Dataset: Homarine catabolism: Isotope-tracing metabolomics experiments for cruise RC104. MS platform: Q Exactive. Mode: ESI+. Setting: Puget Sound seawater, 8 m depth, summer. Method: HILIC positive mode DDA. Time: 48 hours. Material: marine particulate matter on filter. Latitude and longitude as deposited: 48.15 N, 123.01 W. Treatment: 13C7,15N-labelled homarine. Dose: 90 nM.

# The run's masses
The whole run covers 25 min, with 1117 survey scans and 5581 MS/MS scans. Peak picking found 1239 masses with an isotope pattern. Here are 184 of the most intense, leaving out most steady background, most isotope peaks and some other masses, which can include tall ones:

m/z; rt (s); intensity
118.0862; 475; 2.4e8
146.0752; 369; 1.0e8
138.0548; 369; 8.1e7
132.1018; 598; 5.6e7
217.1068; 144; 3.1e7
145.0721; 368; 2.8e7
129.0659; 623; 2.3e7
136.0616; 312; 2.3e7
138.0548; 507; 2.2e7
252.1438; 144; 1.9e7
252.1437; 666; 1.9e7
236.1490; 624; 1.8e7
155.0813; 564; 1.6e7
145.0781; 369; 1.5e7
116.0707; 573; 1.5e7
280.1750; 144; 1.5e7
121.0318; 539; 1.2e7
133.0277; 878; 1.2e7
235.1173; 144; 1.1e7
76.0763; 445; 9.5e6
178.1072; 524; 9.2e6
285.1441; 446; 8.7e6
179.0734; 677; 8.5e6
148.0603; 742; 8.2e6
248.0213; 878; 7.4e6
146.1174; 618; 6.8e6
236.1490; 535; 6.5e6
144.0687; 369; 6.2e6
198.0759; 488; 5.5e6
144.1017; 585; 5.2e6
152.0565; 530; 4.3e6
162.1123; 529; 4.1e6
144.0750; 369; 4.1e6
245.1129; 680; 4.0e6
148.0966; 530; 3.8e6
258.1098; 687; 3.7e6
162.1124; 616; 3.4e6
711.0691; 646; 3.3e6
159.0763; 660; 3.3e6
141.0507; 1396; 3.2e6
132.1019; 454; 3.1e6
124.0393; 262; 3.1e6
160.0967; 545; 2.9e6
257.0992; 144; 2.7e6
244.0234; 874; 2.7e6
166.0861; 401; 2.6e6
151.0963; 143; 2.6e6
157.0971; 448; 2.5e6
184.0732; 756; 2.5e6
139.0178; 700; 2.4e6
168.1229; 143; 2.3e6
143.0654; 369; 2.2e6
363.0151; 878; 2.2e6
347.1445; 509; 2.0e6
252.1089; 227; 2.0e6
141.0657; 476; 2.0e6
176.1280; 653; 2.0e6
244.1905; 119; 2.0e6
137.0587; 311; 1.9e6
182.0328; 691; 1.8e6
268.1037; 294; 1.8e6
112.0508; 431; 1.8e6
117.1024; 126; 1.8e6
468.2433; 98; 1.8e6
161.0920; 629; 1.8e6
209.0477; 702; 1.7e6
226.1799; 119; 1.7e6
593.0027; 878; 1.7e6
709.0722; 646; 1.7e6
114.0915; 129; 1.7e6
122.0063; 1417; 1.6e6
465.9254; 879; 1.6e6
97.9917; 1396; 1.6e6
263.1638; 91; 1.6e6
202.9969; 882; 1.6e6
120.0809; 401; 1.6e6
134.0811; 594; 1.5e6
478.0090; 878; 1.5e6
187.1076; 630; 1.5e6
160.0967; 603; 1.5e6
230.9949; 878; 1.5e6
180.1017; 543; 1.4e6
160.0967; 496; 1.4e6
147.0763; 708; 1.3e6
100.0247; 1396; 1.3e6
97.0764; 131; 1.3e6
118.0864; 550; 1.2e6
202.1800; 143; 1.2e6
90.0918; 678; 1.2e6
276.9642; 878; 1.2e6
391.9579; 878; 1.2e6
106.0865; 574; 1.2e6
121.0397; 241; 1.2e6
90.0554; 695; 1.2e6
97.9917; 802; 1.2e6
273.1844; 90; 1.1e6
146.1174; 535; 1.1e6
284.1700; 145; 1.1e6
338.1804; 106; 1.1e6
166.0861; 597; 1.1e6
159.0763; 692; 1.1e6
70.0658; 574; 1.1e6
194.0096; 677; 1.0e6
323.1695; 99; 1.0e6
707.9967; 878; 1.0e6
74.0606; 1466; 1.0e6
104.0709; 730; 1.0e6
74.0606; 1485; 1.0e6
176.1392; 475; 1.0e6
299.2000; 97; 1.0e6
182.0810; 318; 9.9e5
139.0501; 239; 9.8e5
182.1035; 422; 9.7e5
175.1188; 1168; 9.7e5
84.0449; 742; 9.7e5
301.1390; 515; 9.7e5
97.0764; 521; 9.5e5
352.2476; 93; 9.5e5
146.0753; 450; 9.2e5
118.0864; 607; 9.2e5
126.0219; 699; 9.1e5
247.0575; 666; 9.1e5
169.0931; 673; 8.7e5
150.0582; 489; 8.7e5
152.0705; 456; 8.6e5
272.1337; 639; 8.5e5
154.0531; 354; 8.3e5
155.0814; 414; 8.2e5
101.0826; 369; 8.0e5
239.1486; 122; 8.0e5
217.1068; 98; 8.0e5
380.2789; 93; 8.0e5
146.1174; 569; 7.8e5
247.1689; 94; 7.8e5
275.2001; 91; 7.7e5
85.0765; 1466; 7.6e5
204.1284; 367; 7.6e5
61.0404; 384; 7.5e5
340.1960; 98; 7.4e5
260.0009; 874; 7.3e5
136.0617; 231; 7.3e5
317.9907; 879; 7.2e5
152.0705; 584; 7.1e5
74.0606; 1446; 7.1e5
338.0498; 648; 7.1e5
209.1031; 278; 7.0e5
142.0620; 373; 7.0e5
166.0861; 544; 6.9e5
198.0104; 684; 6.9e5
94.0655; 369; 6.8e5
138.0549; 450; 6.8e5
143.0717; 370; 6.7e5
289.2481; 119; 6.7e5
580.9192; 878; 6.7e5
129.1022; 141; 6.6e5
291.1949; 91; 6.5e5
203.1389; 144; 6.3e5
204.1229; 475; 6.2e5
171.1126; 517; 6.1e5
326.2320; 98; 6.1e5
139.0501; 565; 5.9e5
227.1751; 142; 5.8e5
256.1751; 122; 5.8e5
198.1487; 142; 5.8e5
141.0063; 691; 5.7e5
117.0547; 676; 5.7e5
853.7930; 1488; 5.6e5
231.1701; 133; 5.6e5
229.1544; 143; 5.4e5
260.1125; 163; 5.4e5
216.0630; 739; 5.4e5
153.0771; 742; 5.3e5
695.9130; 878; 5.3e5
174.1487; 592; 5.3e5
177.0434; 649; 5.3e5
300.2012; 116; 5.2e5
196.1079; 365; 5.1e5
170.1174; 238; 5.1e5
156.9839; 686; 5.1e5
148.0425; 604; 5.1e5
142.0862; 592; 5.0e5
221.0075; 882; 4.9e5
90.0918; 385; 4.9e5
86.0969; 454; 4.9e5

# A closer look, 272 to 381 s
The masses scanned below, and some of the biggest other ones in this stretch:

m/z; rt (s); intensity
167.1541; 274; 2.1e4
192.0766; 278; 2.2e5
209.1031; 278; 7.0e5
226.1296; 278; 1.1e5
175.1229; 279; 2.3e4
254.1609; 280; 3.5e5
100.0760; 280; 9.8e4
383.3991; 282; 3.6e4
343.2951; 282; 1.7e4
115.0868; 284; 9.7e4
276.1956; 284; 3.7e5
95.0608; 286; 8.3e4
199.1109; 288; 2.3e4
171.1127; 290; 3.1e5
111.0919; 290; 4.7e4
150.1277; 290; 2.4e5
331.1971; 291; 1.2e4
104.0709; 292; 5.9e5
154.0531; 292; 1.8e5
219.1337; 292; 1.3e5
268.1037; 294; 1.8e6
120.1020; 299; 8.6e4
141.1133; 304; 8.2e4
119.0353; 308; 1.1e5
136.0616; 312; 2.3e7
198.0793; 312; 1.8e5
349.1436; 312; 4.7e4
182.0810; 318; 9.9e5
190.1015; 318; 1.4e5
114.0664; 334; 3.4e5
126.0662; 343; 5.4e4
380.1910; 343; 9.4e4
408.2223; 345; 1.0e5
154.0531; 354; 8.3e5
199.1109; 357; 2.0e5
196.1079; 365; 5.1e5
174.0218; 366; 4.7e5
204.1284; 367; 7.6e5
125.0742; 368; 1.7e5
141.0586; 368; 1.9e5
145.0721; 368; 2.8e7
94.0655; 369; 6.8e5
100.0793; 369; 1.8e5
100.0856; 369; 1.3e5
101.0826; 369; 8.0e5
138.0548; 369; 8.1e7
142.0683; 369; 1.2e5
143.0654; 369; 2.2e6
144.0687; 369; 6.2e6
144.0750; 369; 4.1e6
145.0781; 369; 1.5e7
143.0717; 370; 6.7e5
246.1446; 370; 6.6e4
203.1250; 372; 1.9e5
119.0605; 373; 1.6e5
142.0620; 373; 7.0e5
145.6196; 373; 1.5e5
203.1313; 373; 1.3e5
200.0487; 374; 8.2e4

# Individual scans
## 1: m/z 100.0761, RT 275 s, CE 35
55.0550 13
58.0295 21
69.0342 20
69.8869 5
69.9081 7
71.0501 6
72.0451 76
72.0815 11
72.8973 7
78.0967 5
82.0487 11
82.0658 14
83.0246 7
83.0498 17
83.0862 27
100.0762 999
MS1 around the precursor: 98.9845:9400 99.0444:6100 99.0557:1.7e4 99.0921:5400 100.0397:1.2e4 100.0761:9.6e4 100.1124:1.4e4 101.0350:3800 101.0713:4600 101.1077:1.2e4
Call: Ion C5H10NO+, likely [M+H]+ of C5H9NO; structure open.
Structure candidates for C5H9NO [M+H]+, most likely first:
Butyl isocyanate, CCCCN=C=O (16%)
4-ethylazetidin-2-one, CCC1CC(=O)N1 (7%)
other (77%)
Fragment ions:
100.0762: C5H10NO+ (precursor)
83.0498: C5H7O+ loss of NH3
82.0658: C5H8N+ loss of H2O
72.0815: C4H10N+ loss of CO
72.0451: C3H6NO+ loss of C2H4
71.0501: C4H7O+ loss of CH3N
69.0342: C4H5O+ loss of CH5N
58.0295: C2H4NO+ loss of C3H6
55.0550: C4H7+ loss of CH3NO

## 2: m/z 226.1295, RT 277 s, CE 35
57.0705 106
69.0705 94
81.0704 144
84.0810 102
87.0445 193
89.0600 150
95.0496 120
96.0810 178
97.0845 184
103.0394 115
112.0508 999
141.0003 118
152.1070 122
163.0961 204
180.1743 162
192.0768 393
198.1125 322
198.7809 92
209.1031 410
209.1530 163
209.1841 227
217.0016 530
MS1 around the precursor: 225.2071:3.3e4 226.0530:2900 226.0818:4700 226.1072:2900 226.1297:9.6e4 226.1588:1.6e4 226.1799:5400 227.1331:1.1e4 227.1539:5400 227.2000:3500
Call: Composition C9H16N5O2+; not identified further. This ion alone may not settle the call.
Fragment ions:
209.1031: C9H13N4O2+ loss of NH3
198.1125: C8H14N4O2+•
112.0508: C4H6N3O+ loss of C5H10N2O
96.0810: C6H10N+ loss of C3H6N4O2
95.0496: C6H7O+ loss of C3H9N5O
87.0445: C4H7O2+ loss of C5H9N5
84.0810: C5H10N+ loss of C4H6N4O2
81.0704: C6H9+ loss of C3H7N5O2
69.0705: C5H9+ loss of C4H7N5O2
57.0705: C4H9+ loss of C5H7N5O2

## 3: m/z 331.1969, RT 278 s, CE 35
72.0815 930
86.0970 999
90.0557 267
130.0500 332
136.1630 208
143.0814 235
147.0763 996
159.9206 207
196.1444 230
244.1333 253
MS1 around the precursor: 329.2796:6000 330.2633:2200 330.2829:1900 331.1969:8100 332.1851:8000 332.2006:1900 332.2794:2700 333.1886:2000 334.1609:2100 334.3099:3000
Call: By mass alone: 143.0814 C6H11N2O2+, 130.0500 C5H8NO3+, 90.0557 C3H8NO2+, 86.0970 C5H12N+, 72.0815 C4H10N+. Commonly read as 86.0970 (leucine or isoleucine immonium), though other structures fit.

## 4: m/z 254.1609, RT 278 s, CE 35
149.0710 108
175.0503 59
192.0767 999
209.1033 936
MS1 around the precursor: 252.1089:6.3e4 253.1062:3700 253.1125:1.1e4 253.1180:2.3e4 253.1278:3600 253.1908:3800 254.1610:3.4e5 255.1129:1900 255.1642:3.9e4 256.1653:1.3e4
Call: Neutral losses: C2H7N to 209.1033. By mass alone: 149.0710 C8H9N2O+.

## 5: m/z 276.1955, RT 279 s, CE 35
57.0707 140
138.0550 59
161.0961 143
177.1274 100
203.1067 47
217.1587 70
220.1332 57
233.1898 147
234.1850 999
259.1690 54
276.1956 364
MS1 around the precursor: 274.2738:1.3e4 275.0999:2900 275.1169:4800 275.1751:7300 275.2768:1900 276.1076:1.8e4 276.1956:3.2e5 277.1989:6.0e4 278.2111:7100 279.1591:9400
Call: Composition C17H26NO2+; not identified further.
Structure candidates for C17H25NO2 [M+H]+, most likely first:
CC(C)(C)c1cc(C2CC(=O)N2)cc(C(C)(C)C)c1O (in silico) (10%)
3-(3,5-ditert-butyl-2-hydroxyphenyl)prop-2-enamide, CC(C)(C)c1cc(C=CC(N)=O)c(O)c(C(C)(C)C)c1 (3%)
other (87%)
Fragment ions:
276.1956: C17H26NO2+ (precursor)
259.1690: C17H23O2+ loss of NH3
234.1850: C15H24NO+ loss of C2H2O
233.1898: C16H25O+ loss of HNCO
220.1332: C13H18NO2+ loss of C4H8
217.1587: C15H21O+ loss of C2H5NO
203.1067: C13H15O2+ loss of C4H11N
177.1274: C12H17O+ loss of C5H9NO
161.0961: C11H13O+ loss of C6H13NO
138.0550: C7H8NO2+ loss of C10H18
57.0707: C4H9+

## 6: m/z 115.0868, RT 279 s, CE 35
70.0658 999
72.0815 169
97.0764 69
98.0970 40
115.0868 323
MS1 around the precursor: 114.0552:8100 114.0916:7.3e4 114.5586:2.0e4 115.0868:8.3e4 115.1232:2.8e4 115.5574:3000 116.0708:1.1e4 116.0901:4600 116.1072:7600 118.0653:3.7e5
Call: Ion C5H11N2O+, likely [M+H]+ of C5H10N2O; structure open. Class: Carboxylic acids and derivatives.
Structure candidates, most likely first:
3-aminopiperidin-2-one, NC1CCCNC1=O as [M+H]+ (46%)
Ornithine, NCCCC(N)C(=O)O as [M+H-H2O]+ (18%)
other (36%)
Fragment ions:
115.0868: C5H11N2O+ (precursor)
97.0764: C5H9N2+ loss of H2O
72.0815: C4H10N+ loss of HNCO
70.0658: C4H8N+ loss of CH3NO

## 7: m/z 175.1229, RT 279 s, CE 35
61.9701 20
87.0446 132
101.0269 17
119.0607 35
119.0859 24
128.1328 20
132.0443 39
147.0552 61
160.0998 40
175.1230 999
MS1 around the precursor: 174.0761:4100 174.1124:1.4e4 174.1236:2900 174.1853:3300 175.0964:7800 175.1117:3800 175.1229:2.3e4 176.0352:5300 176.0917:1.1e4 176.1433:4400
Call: Tentative composition C11H15N2+. This scan alone may not settle the call.

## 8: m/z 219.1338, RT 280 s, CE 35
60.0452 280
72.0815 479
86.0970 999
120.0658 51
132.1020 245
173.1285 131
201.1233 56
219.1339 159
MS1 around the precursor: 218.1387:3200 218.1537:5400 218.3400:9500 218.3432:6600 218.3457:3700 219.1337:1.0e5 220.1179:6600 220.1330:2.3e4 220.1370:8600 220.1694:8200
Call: Ion C9H19N2O4+, likely [M+H]+ of C9H18N2O4; structure open. Class: Carboxylic acids and derivatives.
Fragment ions:
219.1339: C9H19N2O4+ (precursor)
201.1233: C9H17N2O3+ loss of H2O
173.1285: C8H17N2O2+ loss of CH2O2
132.1020: C6H14NO2+ loss of C3H5NO2
120.0658: C4H10NO3+ loss of C5H9NO
86.0970: C5H12N+ loss of C4H7NO4
72.0815: C4H10N+ loss of C5H9NO4
60.0452: C2H6NO+ loss of C7H13NO3

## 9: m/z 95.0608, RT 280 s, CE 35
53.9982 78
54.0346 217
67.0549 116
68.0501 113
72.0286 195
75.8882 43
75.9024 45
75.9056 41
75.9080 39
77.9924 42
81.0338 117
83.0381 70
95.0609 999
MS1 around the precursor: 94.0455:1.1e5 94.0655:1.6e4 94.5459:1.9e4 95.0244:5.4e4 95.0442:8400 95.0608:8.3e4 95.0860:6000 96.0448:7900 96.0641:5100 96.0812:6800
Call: Neutral losses: HCN to 68.0501. By mass alone: 68.0501 C4H6N+, 67.0549 C5H7+.

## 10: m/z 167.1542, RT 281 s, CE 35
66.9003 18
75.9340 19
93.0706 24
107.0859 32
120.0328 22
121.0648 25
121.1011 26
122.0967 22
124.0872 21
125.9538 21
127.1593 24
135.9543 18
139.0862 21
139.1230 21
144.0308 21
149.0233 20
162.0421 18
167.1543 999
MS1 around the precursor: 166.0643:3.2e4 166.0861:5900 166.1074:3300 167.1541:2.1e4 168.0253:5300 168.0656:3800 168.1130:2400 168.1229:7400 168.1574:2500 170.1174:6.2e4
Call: Tentative composition C10H19N2+.

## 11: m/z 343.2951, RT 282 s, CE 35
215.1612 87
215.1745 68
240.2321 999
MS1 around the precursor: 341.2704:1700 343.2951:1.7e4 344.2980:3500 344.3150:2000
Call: Composition C19H39N2O3+; not identified further. Class: Carboxylic acids and derivatives.
Fragment ions:
240.2321: C15H30NO+ loss of C4H9NO2

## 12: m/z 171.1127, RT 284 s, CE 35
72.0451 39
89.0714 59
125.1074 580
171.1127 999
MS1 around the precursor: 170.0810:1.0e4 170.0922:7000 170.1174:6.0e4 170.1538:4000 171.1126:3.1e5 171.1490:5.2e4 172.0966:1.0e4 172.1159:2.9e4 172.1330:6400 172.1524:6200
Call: Ion C8H15N2O2+, likely [M+H]+ of C8H14N2O2; structure open.
Fragment ions:
171.1127: C8H15N2O2+ (precursor)
125.1074: C7H13N2+ loss of CH2O2
89.0714: C3H9N2O+ loss of C5H6O
72.0451: C3H6NO+ loss of C5H9NO

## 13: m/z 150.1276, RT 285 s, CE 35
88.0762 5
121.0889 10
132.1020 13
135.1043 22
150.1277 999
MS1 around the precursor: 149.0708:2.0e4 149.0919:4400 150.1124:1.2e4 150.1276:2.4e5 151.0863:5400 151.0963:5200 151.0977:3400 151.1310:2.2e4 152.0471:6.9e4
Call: Composition C10H16N+; not identified further.
Fragment ions:
150.1277: C10H16N+ (precursor)
135.1043: C9H13N+•
121.0889: C8H11N+•

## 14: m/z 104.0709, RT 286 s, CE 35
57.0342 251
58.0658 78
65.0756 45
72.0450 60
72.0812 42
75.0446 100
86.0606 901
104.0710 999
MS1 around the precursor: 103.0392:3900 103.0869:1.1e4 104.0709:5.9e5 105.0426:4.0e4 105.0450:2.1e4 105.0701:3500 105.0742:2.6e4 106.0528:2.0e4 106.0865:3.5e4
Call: [M+H]+ of C4H9NO2, probably 3-aminoisobutanoic acid, CC(CN)C(=O)O.
Structure candidates for C4H9NO2 [M+H]+, most likely first:
3-aminoisobutanoic acid, CC(CN)C(=O)O (79%)
other (21%)
Fragment ions:
104.0710: C4H10NO2+ (precursor)
86.0606: C4H8NO+ loss of H2O
75.0446: C3H7O2+ loss of CH3N
72.0450: C3H6NO+ loss of CH4O
58.0658: C3H8N+ loss of CH2O2
57.0342: C3H5O+ loss of CH5NO

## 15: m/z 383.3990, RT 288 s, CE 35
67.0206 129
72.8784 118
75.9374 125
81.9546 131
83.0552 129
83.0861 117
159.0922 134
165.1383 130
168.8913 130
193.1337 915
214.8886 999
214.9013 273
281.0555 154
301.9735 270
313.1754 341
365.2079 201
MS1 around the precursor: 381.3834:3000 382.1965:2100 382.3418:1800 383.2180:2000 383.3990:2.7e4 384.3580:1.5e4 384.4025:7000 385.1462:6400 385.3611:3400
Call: By mass alone: 159.0922 C10H11N2+, 83.0861 C6H11+.

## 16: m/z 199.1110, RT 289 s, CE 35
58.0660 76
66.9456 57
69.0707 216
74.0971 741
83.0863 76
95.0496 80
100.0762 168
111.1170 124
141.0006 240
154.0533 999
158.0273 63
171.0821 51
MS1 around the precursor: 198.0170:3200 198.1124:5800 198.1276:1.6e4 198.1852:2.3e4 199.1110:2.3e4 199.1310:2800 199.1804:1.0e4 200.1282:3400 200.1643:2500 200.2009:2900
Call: Neutral losses: C2H7N to 154.0533. By mass alone: 111.1170 C8H15+, 95.0496 C6H7O+.

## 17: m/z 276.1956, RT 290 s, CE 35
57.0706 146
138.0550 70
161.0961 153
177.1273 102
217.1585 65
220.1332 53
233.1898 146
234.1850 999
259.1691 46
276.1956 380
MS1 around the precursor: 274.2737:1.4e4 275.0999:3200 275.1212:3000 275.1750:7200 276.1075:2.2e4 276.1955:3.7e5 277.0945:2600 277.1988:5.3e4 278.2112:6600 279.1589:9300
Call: Composition C17H26NO2+; not identified further.
Structure candidates for C17H25NO2 [M+H]+, most likely first:
CC(C)(C)c1cc(C2CC(=O)N2)cc(C(C)(C)C)c1O (in silico) (10%)
3-(3,5-ditert-butyl-2-hydroxyphenyl)prop-2-enamide, CC(C)(C)c1cc(C=CC(N)=O)c(O)c(C(C)(C)C)c1 (3%)
other (87%)
Fragment ions:
276.1956: C17H26NO2+ (precursor)
259.1691: C17H23O2+ loss of NH3
234.1850: C15H24NO+ loss of C2H2O
233.1898: C16H25O+ loss of HNCO
220.1332: C13H18NO2+ loss of C4H8
217.1585: C15H21O+ loss of C2H5NO
177.1273: C12H17O+ loss of C5H9NO
161.0961: C11H13O+ loss of C6H13NO
138.0550: C7H8NO2+ loss of C10H18
57.0706: C4H9+

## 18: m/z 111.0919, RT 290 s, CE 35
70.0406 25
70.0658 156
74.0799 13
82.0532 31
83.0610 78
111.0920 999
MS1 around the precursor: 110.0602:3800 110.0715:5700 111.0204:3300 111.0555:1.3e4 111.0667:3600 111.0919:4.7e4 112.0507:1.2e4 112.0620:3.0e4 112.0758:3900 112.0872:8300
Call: Composition C6H11N2+; not identified further.
Fragment ions:
111.0920: C6H11N2+ (precursor)
83.0610: C4H7N2+ loss of C2H4
70.0658: C4H8N+ loss of C2H3N

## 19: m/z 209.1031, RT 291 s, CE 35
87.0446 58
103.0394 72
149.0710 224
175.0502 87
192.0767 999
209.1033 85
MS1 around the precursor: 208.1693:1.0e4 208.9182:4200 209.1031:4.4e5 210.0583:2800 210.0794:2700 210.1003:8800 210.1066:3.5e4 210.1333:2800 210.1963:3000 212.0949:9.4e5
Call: This mass peaks at the same time as that of scan 2, and the two masses fit one molecule, C9H12N4O2, as [M+NH4]+ there and [M+H]+ here. That would make the ion C9H13N4O2+.
Fragment ions:
209.1033: C9H13N4O2+ (precursor)
192.0767: C9H10N3O2+ loss of NH3
149.0710: C8H9N2O+ loss of CH4N2O
87.0446: C4H7O2+ loss of C5H6N4

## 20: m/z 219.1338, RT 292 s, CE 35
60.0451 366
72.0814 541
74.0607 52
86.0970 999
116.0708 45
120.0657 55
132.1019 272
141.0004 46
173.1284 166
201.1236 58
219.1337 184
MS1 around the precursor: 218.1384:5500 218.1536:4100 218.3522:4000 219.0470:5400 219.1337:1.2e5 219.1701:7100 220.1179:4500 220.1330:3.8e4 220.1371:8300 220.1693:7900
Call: Ion C9H19N2O4+, likely [M+H]+ of C9H18N2O4; structure open. Class: Carboxylic acids and derivatives.
Fragment ions:
219.1337: C9H19N2O4+ (precursor)
201.1236: C9H17N2O3+ loss of H2O
173.1284: C8H17N2O2+ loss of CH2O2
132.1019: C6H14NO2+ loss of C3H5NO2
120.0657: C4H10NO3+ loss of C5H9NO
116.0708: C5H10NO2+ loss of C4H9NO2
86.0970: C5H12N+ loss of C4H7NO4
74.0607: C3H8NO+ loss of C6H11NO3
72.0814: C4H10N+ loss of C5H9NO4
60.0451: C2H6NO+ loss of C7H13NO3

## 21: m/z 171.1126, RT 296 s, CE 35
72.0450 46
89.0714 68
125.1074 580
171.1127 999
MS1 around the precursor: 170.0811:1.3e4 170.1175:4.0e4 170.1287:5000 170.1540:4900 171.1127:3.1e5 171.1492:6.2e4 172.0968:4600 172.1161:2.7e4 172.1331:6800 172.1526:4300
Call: Ion C8H15N2O2+, likely [M+H]+ of C8H14N2O2; structure open. Class: Carboxylic acids and derivatives.
Fragment ions:
171.1127: C8H15N2O2+ (precursor)
125.1074: C7H13N2+ loss of CH2O2
89.0714: C3H9N2O+ loss of C5H6O
72.0450: C3H6NO+ loss of C5H9NO

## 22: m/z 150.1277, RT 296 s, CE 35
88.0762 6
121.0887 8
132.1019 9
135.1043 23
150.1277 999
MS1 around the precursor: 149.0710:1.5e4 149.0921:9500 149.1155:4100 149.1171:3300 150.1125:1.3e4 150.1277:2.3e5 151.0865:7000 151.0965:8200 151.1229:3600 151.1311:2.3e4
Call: Composition C10H16N+; not identified further.
Fragment ions:
150.1277: C10H16N+ (precursor)
135.1043: C9H13N+•
121.0887: C8H11N+•

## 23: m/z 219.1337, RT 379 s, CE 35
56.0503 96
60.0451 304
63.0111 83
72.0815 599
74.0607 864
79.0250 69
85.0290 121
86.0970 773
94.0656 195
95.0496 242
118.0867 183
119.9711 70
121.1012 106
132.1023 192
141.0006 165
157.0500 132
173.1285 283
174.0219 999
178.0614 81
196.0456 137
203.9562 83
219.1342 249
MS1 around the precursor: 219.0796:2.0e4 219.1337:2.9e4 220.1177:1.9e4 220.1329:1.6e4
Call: Composition C9H19N2O4+; not identified further. Class: Carboxylic acids and derivatives.
Fragment ions:
219.1342: C9H19N2O4+ (precursor)
173.1285: C8H17N2O2+ loss of CH2O2
132.1023: C6H14NO2+ loss of C3H5NO2
118.0867: C5H12NO2+ loss of C4H7NO2
95.0496: C6H7O+
94.0656: C6H8N+
86.0970: C5H12N+ loss of C4H7NO4
85.0290: C4H5O2+ loss of C5H14N2O2
74.0607: C3H8NO+ loss of C6H11NO3
72.0815: C4H10N+ loss of C5H9NO4
60.0451: C2H6NO+ loss of C7H13NO3
56.0503: C3H6N+ loss of C6H13NO4

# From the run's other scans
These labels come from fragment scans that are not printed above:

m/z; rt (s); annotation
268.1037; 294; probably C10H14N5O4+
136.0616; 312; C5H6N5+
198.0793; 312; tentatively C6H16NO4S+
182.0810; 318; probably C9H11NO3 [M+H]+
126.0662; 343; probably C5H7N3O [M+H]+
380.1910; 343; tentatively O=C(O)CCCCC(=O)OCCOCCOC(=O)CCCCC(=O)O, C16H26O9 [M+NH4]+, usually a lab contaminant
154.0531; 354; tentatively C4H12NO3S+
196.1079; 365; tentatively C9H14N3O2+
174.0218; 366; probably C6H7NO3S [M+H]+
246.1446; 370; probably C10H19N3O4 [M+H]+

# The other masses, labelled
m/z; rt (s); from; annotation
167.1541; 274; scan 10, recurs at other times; tentatively C10H19N2+ (perhaps background, or a peak's tail)
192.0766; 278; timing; probably [M+H-NH3]+ of the molecule that gives 209.1031 (C9H12N4O2)
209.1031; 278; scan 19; C9H13N4O2+, which with 226.1296 and 192.0766 fits [M+H]+ of C9H12N4O2
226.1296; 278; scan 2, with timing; probably [M+NH4]+ of the molecule that gives 209.1031 (C9H12N4O2)
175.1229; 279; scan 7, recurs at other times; tentatively C11H15N2+ (perhaps background, or a peak's tail)
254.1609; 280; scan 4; unassigned
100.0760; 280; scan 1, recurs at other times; probably C5H9NO [M+H]+ (perhaps background, or a peak's tail)
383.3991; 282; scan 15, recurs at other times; unassigned (perhaps background, or a peak's tail)
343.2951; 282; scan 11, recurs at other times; C19H39N2O3+ (perhaps background, or a peak's tail)
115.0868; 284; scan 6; probably C5H10N2O [M+H]+
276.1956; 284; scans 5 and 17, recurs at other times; C17H26NO2+ (perhaps background, or a peak's tail)
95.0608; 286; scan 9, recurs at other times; unassigned (perhaps background, or a peak's tail)
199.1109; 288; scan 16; unassigned
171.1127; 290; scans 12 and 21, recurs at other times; probably C8H14N2O2 [M+H]+ (perhaps background, or a peak's tail)
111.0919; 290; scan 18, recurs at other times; C6H11N2+ (perhaps background, or a peak's tail)
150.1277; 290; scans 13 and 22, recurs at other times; C10H16N+ (perhaps background, or a peak's tail)
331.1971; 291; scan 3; unassigned
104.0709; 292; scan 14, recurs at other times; likely 3-aminoisobutanoic acid, C4H9NO2 [M+H]+ (perhaps background, or a peak's tail)
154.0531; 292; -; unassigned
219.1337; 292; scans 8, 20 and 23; probably C9H18N2O4 [M+H]+
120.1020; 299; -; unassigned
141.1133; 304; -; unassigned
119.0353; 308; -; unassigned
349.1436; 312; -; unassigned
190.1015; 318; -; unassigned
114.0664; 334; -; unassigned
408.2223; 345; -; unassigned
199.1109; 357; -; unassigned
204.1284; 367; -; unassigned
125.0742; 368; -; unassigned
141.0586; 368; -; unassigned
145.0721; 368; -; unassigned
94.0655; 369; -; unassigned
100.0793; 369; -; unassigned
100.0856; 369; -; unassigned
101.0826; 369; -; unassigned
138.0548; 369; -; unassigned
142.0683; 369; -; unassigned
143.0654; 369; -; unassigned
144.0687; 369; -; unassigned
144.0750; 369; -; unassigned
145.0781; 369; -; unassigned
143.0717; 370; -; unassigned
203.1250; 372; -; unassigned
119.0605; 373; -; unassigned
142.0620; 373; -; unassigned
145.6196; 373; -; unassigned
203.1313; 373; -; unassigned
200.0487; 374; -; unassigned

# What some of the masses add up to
- At 278 s, 3 masses probably come from one molecule, C9H12N4O2: 209.1031 [M+H]+, 226.1296 [M+NH4]+ and 192.0766 [M+H-NH3]+.